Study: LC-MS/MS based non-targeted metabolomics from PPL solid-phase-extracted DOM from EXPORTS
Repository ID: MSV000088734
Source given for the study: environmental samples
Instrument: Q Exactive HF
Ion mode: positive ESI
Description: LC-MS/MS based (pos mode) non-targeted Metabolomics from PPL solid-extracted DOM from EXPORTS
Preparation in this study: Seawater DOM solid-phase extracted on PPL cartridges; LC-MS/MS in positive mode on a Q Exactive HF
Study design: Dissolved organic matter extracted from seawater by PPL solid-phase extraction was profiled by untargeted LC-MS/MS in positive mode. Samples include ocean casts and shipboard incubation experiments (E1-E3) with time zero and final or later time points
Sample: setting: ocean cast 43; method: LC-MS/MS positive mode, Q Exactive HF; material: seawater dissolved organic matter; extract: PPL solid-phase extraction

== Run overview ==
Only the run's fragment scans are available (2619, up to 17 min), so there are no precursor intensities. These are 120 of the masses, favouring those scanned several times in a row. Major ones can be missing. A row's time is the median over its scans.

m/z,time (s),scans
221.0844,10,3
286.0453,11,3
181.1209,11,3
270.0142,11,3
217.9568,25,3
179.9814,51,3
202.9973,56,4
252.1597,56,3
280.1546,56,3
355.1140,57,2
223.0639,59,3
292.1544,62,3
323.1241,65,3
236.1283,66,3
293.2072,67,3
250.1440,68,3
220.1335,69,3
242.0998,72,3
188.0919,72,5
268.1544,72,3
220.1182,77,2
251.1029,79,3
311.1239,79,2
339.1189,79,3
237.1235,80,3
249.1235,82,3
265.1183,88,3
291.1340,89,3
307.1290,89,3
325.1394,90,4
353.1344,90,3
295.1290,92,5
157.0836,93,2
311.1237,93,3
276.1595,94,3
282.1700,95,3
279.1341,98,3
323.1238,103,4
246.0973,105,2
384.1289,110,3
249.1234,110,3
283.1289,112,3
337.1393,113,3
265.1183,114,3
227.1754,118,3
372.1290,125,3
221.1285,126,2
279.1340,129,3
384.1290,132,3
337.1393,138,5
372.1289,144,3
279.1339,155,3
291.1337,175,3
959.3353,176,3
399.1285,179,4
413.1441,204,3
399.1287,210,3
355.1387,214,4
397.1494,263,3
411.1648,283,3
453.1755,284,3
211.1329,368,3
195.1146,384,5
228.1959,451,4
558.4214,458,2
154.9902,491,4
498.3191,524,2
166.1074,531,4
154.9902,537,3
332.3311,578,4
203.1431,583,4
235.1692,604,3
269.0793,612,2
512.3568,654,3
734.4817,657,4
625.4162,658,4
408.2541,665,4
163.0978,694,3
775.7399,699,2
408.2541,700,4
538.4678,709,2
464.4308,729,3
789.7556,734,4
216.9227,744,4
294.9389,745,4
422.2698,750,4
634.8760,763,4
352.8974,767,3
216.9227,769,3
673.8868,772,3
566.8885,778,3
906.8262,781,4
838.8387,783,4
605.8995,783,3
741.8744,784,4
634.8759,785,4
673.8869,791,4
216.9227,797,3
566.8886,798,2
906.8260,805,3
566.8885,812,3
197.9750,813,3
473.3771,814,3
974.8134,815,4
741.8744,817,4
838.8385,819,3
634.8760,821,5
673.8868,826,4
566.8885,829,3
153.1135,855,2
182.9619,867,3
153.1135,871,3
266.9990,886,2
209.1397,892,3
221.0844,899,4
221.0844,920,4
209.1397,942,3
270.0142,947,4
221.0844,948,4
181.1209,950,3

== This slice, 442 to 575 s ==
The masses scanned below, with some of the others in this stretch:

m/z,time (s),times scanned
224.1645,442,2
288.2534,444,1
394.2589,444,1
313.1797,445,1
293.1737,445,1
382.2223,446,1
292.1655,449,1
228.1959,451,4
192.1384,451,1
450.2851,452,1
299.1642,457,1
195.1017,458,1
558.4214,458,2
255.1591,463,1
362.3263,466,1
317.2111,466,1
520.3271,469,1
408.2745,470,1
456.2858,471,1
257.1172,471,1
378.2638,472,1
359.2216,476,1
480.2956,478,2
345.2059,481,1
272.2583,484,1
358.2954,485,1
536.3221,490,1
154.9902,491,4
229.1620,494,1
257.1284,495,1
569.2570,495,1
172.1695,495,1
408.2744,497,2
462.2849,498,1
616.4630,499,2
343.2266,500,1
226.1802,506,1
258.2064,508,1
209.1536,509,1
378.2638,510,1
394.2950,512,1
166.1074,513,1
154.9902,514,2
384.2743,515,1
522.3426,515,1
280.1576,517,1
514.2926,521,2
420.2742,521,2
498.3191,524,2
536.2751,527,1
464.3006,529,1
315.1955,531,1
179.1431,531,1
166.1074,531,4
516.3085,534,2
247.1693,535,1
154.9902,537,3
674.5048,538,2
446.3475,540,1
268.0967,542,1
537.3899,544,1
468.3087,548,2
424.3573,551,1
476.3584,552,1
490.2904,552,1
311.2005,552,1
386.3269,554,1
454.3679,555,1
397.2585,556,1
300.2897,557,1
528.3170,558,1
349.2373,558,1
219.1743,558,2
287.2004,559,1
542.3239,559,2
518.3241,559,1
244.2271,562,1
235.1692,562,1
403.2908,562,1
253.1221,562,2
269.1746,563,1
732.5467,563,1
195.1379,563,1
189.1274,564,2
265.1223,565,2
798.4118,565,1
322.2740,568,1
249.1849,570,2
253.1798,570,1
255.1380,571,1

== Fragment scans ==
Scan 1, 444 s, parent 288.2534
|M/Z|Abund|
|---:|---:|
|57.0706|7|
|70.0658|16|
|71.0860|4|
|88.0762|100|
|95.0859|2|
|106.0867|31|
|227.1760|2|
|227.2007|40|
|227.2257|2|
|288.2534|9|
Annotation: Neutral formula C16H33NO3 ([M+H]+); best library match Lauryl diethanolamide, SMILES CCCCCCCCCCCC(=O)N(CCO)CCO. Chain isomers are possible.
Peaks: 70.0658: C4H8N+; 71.0860: C5H11+; 88.0762: C4H10NO+; 95.0859: C7H11+; 106.0867: C4H12NO2+; 227.2007: C14H27O2+ (loss of C2H7NO); 288.2534: C16H34NO3+ precursor

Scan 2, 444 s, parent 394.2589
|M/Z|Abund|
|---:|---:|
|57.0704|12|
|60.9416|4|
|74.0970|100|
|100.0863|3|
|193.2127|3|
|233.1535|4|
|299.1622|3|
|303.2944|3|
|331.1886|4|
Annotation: The ion is C22H36NO5+.
Peaks: 57.0704: C4H9+; 74.0970: C4H12N+

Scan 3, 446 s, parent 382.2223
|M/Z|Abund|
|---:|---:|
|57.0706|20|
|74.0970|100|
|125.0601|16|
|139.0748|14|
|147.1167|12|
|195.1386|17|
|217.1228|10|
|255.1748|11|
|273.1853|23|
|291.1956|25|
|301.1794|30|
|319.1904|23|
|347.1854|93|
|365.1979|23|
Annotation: The ion is C20H32NO6+.
Peaks: 57.0706: C4H9+; 125.0601: C7H9O2+; 139.0748: C8H11O2+; 147.1167: C11H15+; 195.1386: C12H19O2+; 217.1228: C14H17O2+; 255.1748: C18H23O+; 273.1853: C18H25O2+; 291.1956: C18H27O3+ (loss of C2H5NO3); 319.1904: C19H27O4+ (loss of CH5NO2); 347.1854: C20H27O5+ (loss of H2O + NH3); 365.1979: C20H29O6+ (loss of NH3)

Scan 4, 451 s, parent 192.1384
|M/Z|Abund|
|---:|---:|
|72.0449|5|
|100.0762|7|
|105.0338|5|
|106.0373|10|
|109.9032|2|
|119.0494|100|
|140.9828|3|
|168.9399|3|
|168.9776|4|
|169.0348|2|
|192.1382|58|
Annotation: The ion is C12H18NO+.
Peaks: 72.0449: C3H6NO+; 100.0762: C5H10NO+ (loss of C7H8); 105.0338: C7H5O+ (loss of C5H13N); 119.0494: C8H7O+ (loss of C4H11N); 192.1382: C12H18NO+ precursor

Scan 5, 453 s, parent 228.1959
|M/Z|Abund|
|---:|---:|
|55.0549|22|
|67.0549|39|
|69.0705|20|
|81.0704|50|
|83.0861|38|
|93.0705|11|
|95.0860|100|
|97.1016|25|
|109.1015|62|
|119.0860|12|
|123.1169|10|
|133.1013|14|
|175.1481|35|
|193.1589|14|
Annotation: The ion is C13H26NO2+.
Peaks: 55.0549: C4H7+; 67.0549: C5H7+; 69.0705: C5H9+; 81.0704: C6H9+; 83.0861: C6H11+; 93.0705: C7H9+; 95.0860: C7H11+; 97.1016: C7H13+; 109.1015: C8H13+; 119.0860: C9H11+; 123.1169: C9H15+; 133.1013: C10H13+; 175.1481: C13H19+ (loss of 2 H2O + NH3); 193.1589: C13H21O+ (loss of H2O + NH3)

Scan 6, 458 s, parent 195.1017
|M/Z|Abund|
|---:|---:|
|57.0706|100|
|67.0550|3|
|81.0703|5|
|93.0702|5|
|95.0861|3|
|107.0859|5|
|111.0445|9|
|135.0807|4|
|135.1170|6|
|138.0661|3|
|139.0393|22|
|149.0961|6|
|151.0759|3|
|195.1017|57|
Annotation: C11H15O3+; most likely C11H14O3 as [M+H]+. No structure assigned.
Peaks: 57.0706: C4H9+; 81.0703: C6H9+; 93.0702: C7H9+; 107.0859: C8H11+ (loss of C3H4O3); 111.0445: C6H7O2+ (loss of C5H8O); 135.0807: C9H11O+ (loss of C2H4O2); 139.0393: C7H7O3+ (loss of C4H8); 149.0961: C10H13O+ (loss of CH2O2); 195.1017: C11H15O3+ precursor

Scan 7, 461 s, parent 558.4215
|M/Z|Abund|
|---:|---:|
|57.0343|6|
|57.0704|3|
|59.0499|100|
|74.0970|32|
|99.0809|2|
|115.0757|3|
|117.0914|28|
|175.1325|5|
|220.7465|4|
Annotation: The ion is C27H60NO10+.
Peaks: 57.0343: C3H5O+; 59.0499: C3H7O+; 117.0914: C6H13O2+; 175.1325: C9H19O3+

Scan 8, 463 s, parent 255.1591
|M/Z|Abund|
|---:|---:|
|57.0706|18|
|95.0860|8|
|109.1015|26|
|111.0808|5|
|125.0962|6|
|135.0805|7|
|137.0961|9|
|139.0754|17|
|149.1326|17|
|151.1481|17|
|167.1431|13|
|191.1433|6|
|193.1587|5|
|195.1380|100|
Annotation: The ion is C14H23O4+.
Peaks: 57.0706: C4H9+; 95.0860: C7H11+; 109.1015: C8H13+; 111.0808: C7H11O+; 125.0962: C8H13O+; 135.0805: C9H11O+; 137.0961: C9H13O+; 139.0754: C8H11O2+; 149.1326: C11H17+; 151.1481: C11H19+; 167.1431: C11H19O+ (loss of C3H4O3); 191.1433: C13H19O+ (loss of CH2O2 + H2O); 193.1587: C13H21O+ (loss of CH2O3); 195.1380: C12H19O2+ (loss of C2H4O2)

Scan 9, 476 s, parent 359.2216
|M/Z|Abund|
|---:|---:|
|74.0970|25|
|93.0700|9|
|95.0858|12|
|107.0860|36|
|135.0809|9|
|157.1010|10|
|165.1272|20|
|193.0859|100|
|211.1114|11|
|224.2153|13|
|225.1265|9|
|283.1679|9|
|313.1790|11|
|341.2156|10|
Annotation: C22H31O4+; most likely C22H30O4 as [M+H]+. No structure assigned.
Ranked candidates for C22H30O4 [M+H]+: 0.44 Canrenoic acid, CC12CCC(=O)C=C1C=CC1C2CCC2(C)C1CCC2(O)CCC(=O)O; 0.08 13-epi-13-J4-NeuroP, CCC1C(=O)C=CC1C=CC(O)CC=CCC=CCC=CCCC(=O)O; 0.48 something else
Peaks: 93.0700: C7H9+; 95.0858: C7H11+; 107.0860: C8H11+; 135.0809: C9H11O+; 157.1010: C12H13+; 165.1272: C11H17O+; 193.0859: C11H13O3+; 211.1114: C15H15O+

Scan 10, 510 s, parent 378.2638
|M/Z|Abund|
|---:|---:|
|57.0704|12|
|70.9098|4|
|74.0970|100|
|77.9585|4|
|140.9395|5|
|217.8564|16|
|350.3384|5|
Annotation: The ion is C22H36NO4+.
Peaks: 57.0704: C4H9+; 74.0970: C4H12N+

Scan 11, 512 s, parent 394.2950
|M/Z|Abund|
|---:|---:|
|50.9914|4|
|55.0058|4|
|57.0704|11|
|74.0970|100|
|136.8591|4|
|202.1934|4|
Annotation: The ion is C23H40NO4+.
Peaks: 57.0704: C4H9+; 74.0970: C4H12N+

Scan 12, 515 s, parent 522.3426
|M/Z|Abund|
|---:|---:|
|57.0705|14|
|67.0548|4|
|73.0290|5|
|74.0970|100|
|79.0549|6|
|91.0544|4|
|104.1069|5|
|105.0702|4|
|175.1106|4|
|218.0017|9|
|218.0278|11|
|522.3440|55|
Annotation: By mass alone: 79.0549 C6H7+, 74.0970 C4H12N+, 57.0705 C4H9+.

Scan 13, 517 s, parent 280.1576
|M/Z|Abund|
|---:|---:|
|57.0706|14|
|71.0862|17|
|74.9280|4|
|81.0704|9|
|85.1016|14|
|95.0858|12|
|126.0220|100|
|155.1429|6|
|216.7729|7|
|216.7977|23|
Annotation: C12H26NO4S+; most likely C12H25NO4S as [M+H]+. No structure assigned.
Peaks: 57.0706: C4H9+; 71.0862: C5H11+; 81.0704: C6H9+; 85.1016: C6H13+; 95.0858: C7H11+; 126.0220: C2H8NO3S+; 155.1429: C10H19O+

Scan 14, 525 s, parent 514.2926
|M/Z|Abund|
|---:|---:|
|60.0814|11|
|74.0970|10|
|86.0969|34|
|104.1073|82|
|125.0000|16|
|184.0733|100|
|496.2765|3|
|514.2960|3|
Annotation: Lipid: LPC 18:5 (C26H44NO7P, [M+H]+). The chain is known only by its carbons and double bonds.
Peaks: 60.0814: C3H10N+; 74.0970: C4H12N+; 86.0969: C5H12N+; 104.1073: C5H14NO+; 125.0000: C2H6O4P+; 184.0733: C5H15NO4P+; 514.2960: C26H45NO7P+ precursor

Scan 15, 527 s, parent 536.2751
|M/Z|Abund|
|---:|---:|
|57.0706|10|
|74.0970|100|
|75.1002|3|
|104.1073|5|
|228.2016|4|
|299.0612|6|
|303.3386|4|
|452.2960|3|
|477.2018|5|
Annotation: Tentatively the lipid LPC 18:5 (C26H44NO7P, [M+Na]+). This ion alone may not settle the call.
Peaks: 57.0706: C4H9+; 74.0970: C4H12N+; 104.1073: C5H14NO+; 477.2018: C23H35NaO7P+ (loss of C3H9N)

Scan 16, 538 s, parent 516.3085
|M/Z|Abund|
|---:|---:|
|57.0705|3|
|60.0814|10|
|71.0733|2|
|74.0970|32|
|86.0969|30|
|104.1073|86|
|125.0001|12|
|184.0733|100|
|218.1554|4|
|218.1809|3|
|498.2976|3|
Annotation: lysophosphatidylcholine; LPC 18:4; C26H46NO7P; [M+H]+.
Peaks: 60.0814: C3H10N+; 74.0970: C4H12N+; 86.0969: C5H12N+; 104.1073: C5H14NO+; 125.0001: C2H6O4P+; 184.0733: C5H15NO4P+

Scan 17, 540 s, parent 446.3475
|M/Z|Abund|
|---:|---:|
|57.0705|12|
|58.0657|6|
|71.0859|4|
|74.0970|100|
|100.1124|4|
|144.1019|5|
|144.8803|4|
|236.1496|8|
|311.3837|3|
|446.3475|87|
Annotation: Tentative composition C24H48NO6+.
Peaks: 57.0705: C4H9+; 58.0657: C3H8N+; 71.0859: C5H11+; 74.0970: C4H12N+; 100.1124: C6H14N+; 144.1019: C7H14NO2+; 236.1496: C10H22NO5+; 446.3475: C24H48NO6+ precursor

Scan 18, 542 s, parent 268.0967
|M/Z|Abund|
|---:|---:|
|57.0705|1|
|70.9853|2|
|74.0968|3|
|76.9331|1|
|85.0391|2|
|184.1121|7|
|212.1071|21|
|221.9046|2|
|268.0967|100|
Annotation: Tentative composition C16H14NO3+.
Peaks: 184.1121: C13H14N+ (loss of C3O3); 212.1071: C14H14NO+ (loss of C2O2); 268.0967: C16H14NO3+ precursor

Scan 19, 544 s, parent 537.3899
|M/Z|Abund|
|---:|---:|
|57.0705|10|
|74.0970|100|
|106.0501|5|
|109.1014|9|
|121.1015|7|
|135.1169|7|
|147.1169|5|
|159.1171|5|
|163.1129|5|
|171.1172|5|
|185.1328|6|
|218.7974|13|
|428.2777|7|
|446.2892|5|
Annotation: Ranked ion formulas (unconfirmed): C30H53N2O6+, score 0.69. Assuming C30H53N2O6+: fragment formulas: 185.1328 C14H17+, 171.1172 C13H15+, 163.1129 C11H15O+, 159.1171 C12H15+, 147.1169 C11H15+, 135.1169 C10H15+, 121.1015 C9H13+, 109.1014 C8H13+, 106.0501 C3H8NO3+, 74.0970 C4H12N+, 57.0705 C4H9+.

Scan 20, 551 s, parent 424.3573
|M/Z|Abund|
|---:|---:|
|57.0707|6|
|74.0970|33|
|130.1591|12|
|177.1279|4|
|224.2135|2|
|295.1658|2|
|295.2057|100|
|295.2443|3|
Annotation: C29H46NO+; most likely C29H45NO as [M+H]+. No structure assigned.
Ranked candidates for C29H45NO [M+H]+: 0.08 CC(C)(C)c1cc(C(c2ccccc2)N(C(C)(C)C)C(C)(C)C)c(O)c(C(C)(C)C)c1 (in silico); 0.06 2,6-ditert-butyl-4-[(dibutylamino)-phenylmethyl]phenol, CCCCN(CCCC)C(c1ccccc1)c1cc(C(C)(C)C)c(O)c(C(C)(C)C)c1; 0.86 something else
Peaks: 57.0707: C4H9+; 74.0970: C4H12N+; 130.1591: C8H20N+; 177.1279: C12H17O+; 295.2057: C21H27O+

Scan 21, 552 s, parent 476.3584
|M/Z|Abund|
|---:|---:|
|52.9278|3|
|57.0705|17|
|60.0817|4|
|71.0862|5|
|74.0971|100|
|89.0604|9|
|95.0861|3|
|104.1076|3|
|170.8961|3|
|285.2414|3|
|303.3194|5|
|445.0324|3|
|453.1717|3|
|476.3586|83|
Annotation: Ranked ion formulas (unconfirmed): C25H50NO7+, score 0.78. Assuming C25H50NO7+: fragment formulas: 71.0862 C5H11+, 57.0705 C4H9+.

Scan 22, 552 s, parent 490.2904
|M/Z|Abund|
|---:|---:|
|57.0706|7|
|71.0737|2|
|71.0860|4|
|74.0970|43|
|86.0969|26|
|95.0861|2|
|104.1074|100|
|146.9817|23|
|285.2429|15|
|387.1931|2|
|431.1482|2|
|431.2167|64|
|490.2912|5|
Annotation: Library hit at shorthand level: LPC 14:0 | C22H46NO7P | [M+Na]+.
Peaks: 86.0969: C5H12N+; 104.1074: C5H14NO+; 146.9817: C2H5NaO4P+; 285.2429: C17H33O3+; 490.2912: C22H46NNaO7P+ precursor

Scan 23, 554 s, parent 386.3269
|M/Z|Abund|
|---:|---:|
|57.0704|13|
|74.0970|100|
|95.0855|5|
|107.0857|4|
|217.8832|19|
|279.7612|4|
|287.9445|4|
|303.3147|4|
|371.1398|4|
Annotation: The ion is C22H44NO4+.
Peaks: 57.0704: C4H9+; 74.0970: C4H12N+; 95.0855: C7H11+; 107.0857: C8H11+

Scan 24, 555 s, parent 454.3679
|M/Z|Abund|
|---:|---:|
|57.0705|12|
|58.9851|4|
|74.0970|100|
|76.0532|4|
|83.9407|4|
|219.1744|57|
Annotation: Tentative composition C30H48NO2+.
Peaks: 57.0705: C4H9+; 74.0970: C4H12N+; 219.1744: C15H23O+

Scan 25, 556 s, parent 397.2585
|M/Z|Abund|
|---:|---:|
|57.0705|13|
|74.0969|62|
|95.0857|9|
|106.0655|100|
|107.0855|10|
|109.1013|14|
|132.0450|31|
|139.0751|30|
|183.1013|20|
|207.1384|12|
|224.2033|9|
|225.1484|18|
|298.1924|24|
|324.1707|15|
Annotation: C23H33N4O2+; most likely C23H32N4O2 as [M+H]+. No structure assigned. A better scan would help confirm this.
Ranked candidates for C23H32N4O2 [M+H]+: 0.37 CCCCNC(=O)Nc1ccc(Cc2ccc(NC(=O)NCCCC)cc2)cc1; 0.09 CC(C)CNC(=O)Nc1ccc(Cc2ccc(NC(=O)NCC(C)C)cc2)cc1; 0.54 something else
Peaks: 57.0705: C4H9+; 74.0969: C4H12N+; 95.0857: C7H11+; 106.0655: C7H8N+; 107.0855: C8H11+; 109.1013: C8H13+; 132.0450: C8H6NO+; 139.0751: C8H11O2+; 183.1013: C8H13N3O2+•; 207.1384: C13H19O2+; 225.1484: C11H19N3O2+•; 298.1924: C18H24N3O+ (loss of C5H9NO); 324.1707: C19H22N3O2+ (loss of C4H11N)

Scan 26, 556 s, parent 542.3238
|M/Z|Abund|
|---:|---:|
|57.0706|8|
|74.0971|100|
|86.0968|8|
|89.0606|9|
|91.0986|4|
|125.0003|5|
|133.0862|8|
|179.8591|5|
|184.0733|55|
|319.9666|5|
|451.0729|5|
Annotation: The ion is C28H49NO7P+.
Peaks: 57.0706: C4H9+; 74.0971: C4H12N+; 86.0968: C5H12N+; 125.0003: C2H6O4P+; 184.0733: C5H15NO4P+

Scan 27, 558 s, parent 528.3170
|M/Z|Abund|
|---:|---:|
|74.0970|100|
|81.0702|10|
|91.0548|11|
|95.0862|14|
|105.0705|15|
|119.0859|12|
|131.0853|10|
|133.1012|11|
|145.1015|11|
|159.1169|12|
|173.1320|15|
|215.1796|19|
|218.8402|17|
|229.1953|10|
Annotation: Ranked ion formulas (unconfirmed): C27H46NO9+, score 0.68. Assuming C27H46NO9+: fragment formulas: 229.1953 C17H25+, 215.1796 C16H23+, 159.1169 C12H15+, 145.1015 C11H13+, 133.1012 C10H13+, 131.0853 C10H11+, 119.0859 C9H11+, 105.0705 C8H9+, 95.0862 C7H11+, 91.0548 C7H7+, 81.0702 C6H9+, 74.0970 C4H12N+.

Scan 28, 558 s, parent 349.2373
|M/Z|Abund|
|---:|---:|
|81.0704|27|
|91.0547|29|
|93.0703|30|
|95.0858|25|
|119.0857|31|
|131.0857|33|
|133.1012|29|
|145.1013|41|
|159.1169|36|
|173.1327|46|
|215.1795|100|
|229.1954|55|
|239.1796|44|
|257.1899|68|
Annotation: The ion is C21H33O4+.
Peaks: 81.0704: C6H9+; 91.0547: C7H7+; 93.0703: C7H9+; 95.0858: C7H11+; 119.0857: C9H11+; 131.0857: C10H11+; 133.1012: C10H13+; 145.1013: C11H13+; 159.1169: C12H15+; 173.1327: C13H17+; 215.1795: C16H23+; 229.1954: C17H25+; 239.1796: C18H23+; 257.1899: C18H25O+ (loss of C3H8O3)

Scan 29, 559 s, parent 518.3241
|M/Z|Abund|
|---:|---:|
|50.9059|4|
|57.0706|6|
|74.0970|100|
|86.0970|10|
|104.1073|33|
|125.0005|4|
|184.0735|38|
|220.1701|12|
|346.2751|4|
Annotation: Lipid: LPC 18:3 (C26H48NO7P, [M+H]+).
Peaks: 57.0706: C4H9+; 74.0970: C4H12N+; 86.0970: C5H12N+; 104.1073: C5H14NO+; 125.0005: C2H6O4P+; 184.0735: C5H15NO4P+; 220.1701: C14H22NO+

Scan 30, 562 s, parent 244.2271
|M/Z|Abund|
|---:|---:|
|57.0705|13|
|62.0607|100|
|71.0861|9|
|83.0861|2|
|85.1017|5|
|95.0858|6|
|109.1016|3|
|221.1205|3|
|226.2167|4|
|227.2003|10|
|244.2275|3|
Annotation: C14H29NO2, seen as [M+H]+. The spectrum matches N-lauroylethanolamine, C(CCCCCCCC)CCC(=O)NCCO (MSI level 2). Shorthand NAE 12:0. The spectrum does not place double bonds or branches.
Peaks: 57.0705: C4H9+; 62.0607: C2H8NO+; 71.0861: C5H11+; 95.0858: C7H11+; 109.1016: C8H13+; 226.2167: C14H28NO+ (loss of H2O); 227.2003: C14H27O2+ (loss of NH3); 244.2275: C14H30NO2+ precursor

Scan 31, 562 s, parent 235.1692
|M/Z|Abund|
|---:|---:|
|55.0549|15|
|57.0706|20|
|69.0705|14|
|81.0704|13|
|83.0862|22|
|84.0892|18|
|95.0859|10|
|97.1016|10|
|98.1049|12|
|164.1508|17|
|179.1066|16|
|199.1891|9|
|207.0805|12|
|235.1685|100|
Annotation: The ion is C15H23O2+.
Peaks: 55.0549: C4H7+; 57.0706: C4H9+; 69.0705: C5H9+; 81.0704: C6H9+; 83.0862: C6H11+; 95.0859: C7H11+; 97.1016: C7H13+; 179.1066: C11H15O2+ (loss of C4H8); 235.1685: C15H23O2+ precursor

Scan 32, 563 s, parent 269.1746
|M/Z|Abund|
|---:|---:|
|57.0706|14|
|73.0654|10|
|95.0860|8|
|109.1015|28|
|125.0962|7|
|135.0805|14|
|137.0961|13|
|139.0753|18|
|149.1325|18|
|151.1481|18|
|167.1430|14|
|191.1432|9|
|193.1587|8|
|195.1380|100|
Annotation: C15H25O4+; most likely C15H24O4 as [M+H]+. No structure assigned.
Peaks: 57.0706: C4H9+; 73.0654: C4H9O+; 95.0860: C7H11+; 109.1015: C8H13+; 125.0962: C8H13O+; 135.0805: C9H11O+; 137.0961: C9H13O+; 139.0753: C8H11O2+; 149.1325: C11H17+; 151.1481: C11H19+; 167.1430: C11H19O+; 191.1432: C13H19O+ (loss of C2H6O3); 193.1587: C13H21O+ (loss of C2H4O3); 195.1380: C12H19O2+ (loss of C3H6O2)

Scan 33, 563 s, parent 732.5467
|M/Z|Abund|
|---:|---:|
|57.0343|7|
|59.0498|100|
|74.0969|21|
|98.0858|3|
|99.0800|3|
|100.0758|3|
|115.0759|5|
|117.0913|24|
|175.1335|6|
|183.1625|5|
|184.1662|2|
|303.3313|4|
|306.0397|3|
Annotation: The ion is C36H78NO13+.
Peaks: 57.0343: C3H5O+; 59.0498: C3H7O+; 115.0759: C6H11O2+; 117.0913: C6H13O2+; 175.1335: C9H19O3+

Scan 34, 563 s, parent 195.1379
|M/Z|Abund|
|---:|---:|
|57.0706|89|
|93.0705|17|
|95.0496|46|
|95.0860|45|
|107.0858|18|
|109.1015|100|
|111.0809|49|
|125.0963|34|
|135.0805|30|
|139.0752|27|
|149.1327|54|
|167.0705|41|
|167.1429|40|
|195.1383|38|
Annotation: The ion is C12H19O2+.
Peaks: 57.0706: C4H9+; 93.0705: C7H9+; 95.0496: C6H7O+; 95.0860: C7H11+; 107.0858: C8H11+ (loss of C4H8O2); 109.1015: C8H13+ (loss of C4H6O2); 111.0809: C7H11O+ (loss of C5H8O); 125.0963: C8H13O+ (loss of C4H6O); 135.0805: C9H11O+ (loss of C3H8O); 139.0752: C8H11O2+ (loss of C4H8); 149.1327: C11H17+ (loss of CH2O2); 167.1429: C11H19O+ (loss of CO); 195.1383: C12H19O2+ precursor

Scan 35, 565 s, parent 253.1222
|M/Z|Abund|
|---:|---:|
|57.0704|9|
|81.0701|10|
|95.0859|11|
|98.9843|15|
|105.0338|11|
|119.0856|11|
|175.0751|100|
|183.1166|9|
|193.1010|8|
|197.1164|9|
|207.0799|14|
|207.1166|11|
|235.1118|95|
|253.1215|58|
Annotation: C17H17O2+; most likely C17H16O2 as [M+H]+. No structure assigned.
Peaks: 57.0704: C4H9+; 81.0701: C6H9+; 95.0859: C7H11+; 105.0338: C7H5O+; 119.0856: C9H11+; 175.0751: C11H11O2+ (loss of C6H6); 183.1166: C14H15+ (loss of C3H2O2); 193.1010: C15H13+ (loss of C2H4O2); 207.1166: C16H15+ (loss of CH2O2); 235.1118: C17H15O+ (loss of H2O); 253.1215: C17H17O2+ precursor

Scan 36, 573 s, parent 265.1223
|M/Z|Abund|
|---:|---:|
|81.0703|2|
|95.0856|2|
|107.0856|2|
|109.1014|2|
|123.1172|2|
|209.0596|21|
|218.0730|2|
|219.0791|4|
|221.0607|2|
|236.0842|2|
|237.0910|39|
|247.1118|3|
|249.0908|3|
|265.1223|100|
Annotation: C18H17O2+; most likely C18H16O2 as [M+H]+. No structure assigned.
Ranked candidates for C18H16O2 [M+H]+: 0.06 1,2-diethylanthracene-9,10-dione, CCc1ccc2c(c1CC)C(=O)c1ccccc1C2=O; 0.04 1,3-diethylanthracene-9,10-dione, CCc1cc(CC)c2c(c1)C(=O)c1ccccc1C2=O; 0.04 2,3-diethylanthracene-9,10-dione, CCc1cc2c(cc1CC)C(=O)c1ccccc1C2=O; 0.86 something else
Peaks: 81.0703: C6H9+; 95.0856: C7H11+; 107.0856: C8H11+; 209.0596: C14H9O2+ (loss of C4H8); 221.0607: C15H9O2+ (loss of C3H8); 237.0910: C16H13O2+ (loss of C2H4); 247.1118: C18H15O+ (loss of H2O); 249.0908: C17H13O2+ (loss of CH4); 265.1223: C18H17O2+ precursor

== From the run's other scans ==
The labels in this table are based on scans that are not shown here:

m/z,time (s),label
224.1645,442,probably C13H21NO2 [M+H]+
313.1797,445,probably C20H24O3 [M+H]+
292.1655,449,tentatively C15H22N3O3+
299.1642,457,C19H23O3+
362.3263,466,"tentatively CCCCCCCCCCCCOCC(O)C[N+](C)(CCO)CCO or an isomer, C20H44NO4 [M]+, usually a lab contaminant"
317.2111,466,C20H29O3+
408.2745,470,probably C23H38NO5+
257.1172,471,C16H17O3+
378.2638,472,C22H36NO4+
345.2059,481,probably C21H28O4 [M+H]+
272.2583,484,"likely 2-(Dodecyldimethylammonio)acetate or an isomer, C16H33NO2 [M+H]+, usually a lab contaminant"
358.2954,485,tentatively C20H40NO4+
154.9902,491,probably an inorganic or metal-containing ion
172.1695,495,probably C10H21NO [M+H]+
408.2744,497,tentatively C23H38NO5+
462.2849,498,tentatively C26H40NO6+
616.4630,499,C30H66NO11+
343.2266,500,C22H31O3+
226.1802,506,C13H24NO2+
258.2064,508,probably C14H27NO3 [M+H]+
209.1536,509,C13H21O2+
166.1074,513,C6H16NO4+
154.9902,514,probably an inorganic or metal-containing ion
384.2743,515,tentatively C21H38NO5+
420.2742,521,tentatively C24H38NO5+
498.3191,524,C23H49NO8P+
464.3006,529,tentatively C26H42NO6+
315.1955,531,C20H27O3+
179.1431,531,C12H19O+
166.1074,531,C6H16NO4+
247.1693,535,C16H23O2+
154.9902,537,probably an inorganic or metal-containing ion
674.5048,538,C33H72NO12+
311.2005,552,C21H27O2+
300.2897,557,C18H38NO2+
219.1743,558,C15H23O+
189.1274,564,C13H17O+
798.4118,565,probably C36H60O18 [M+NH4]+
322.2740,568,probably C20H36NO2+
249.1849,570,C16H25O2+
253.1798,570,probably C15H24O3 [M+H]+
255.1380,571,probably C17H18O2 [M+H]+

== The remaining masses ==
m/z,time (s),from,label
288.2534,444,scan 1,"putatively Lauryl diethanolamide or an isomer, C16H33NO3 [M+H]+, usually a lab contaminant"
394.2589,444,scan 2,C22H36NO5+
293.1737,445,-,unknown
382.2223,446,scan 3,C20H32NO6+
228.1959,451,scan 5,C13H26NO2+
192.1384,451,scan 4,C12H18NO+
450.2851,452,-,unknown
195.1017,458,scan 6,probably C11H14O3 [M+H]+
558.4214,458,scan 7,C27H60NO10+
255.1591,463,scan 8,C14H23O4+
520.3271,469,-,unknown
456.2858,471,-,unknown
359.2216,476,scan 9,probably C22H30O4 [M+H]+
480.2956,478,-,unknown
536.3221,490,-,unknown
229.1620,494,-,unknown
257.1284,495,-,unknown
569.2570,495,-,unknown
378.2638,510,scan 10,C22H36NO4+
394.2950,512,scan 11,C23H40NO4+
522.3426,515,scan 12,unknown
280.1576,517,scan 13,probably C12H25NO4S [M+H]+
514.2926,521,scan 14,"LPC 18:5, C26H44NO7P [M+H]+"
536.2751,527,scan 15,"tentatively LPC 18:5, C26H44NO7P [M+Na]+"
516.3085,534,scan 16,"LPC 18:4, C26H46NO7P [M+H]+"
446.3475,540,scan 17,tentatively C24H48NO6+
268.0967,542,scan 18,tentatively C16H14NO3+
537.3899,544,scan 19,unknown
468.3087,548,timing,probably [M+H]+ of the molecule that gives 490.2904 (putatively LPC 14:0)
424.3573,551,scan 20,probably C29H45NO [M+H]+
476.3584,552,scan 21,unknown
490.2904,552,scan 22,"putatively LPC 14:0, C22H46NO7P [M+Na]+"
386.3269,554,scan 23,C22H44NO4+
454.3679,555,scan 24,tentatively C30H48NO2+
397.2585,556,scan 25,probably C23H32N4O2 [M+H]+
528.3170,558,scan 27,unknown
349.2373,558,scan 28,C21H33O4+
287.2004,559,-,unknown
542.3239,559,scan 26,C28H49NO7P+
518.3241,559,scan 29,"LPC 18:3, C26H48NO7P [M+H]+"
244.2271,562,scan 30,"putatively N-lauroylethanolamine or an isomer, C14H29NO2 [M+H]+"
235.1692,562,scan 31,C15H23O2+
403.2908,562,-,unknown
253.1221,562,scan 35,probably C17H16O2 [M+H]+
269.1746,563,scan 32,probably C15H24O4 [M+H]+
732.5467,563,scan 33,C36H78NO13+
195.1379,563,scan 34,C12H19O2+
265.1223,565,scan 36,probably C18H16O2 [M+H]+

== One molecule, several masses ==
- At 552 s, 2 masses probably come from one molecule, putatively LPC 14:0 (C22H46NO7P): 490.2904 [M+Na]+ and 468.3087 [M+H]+.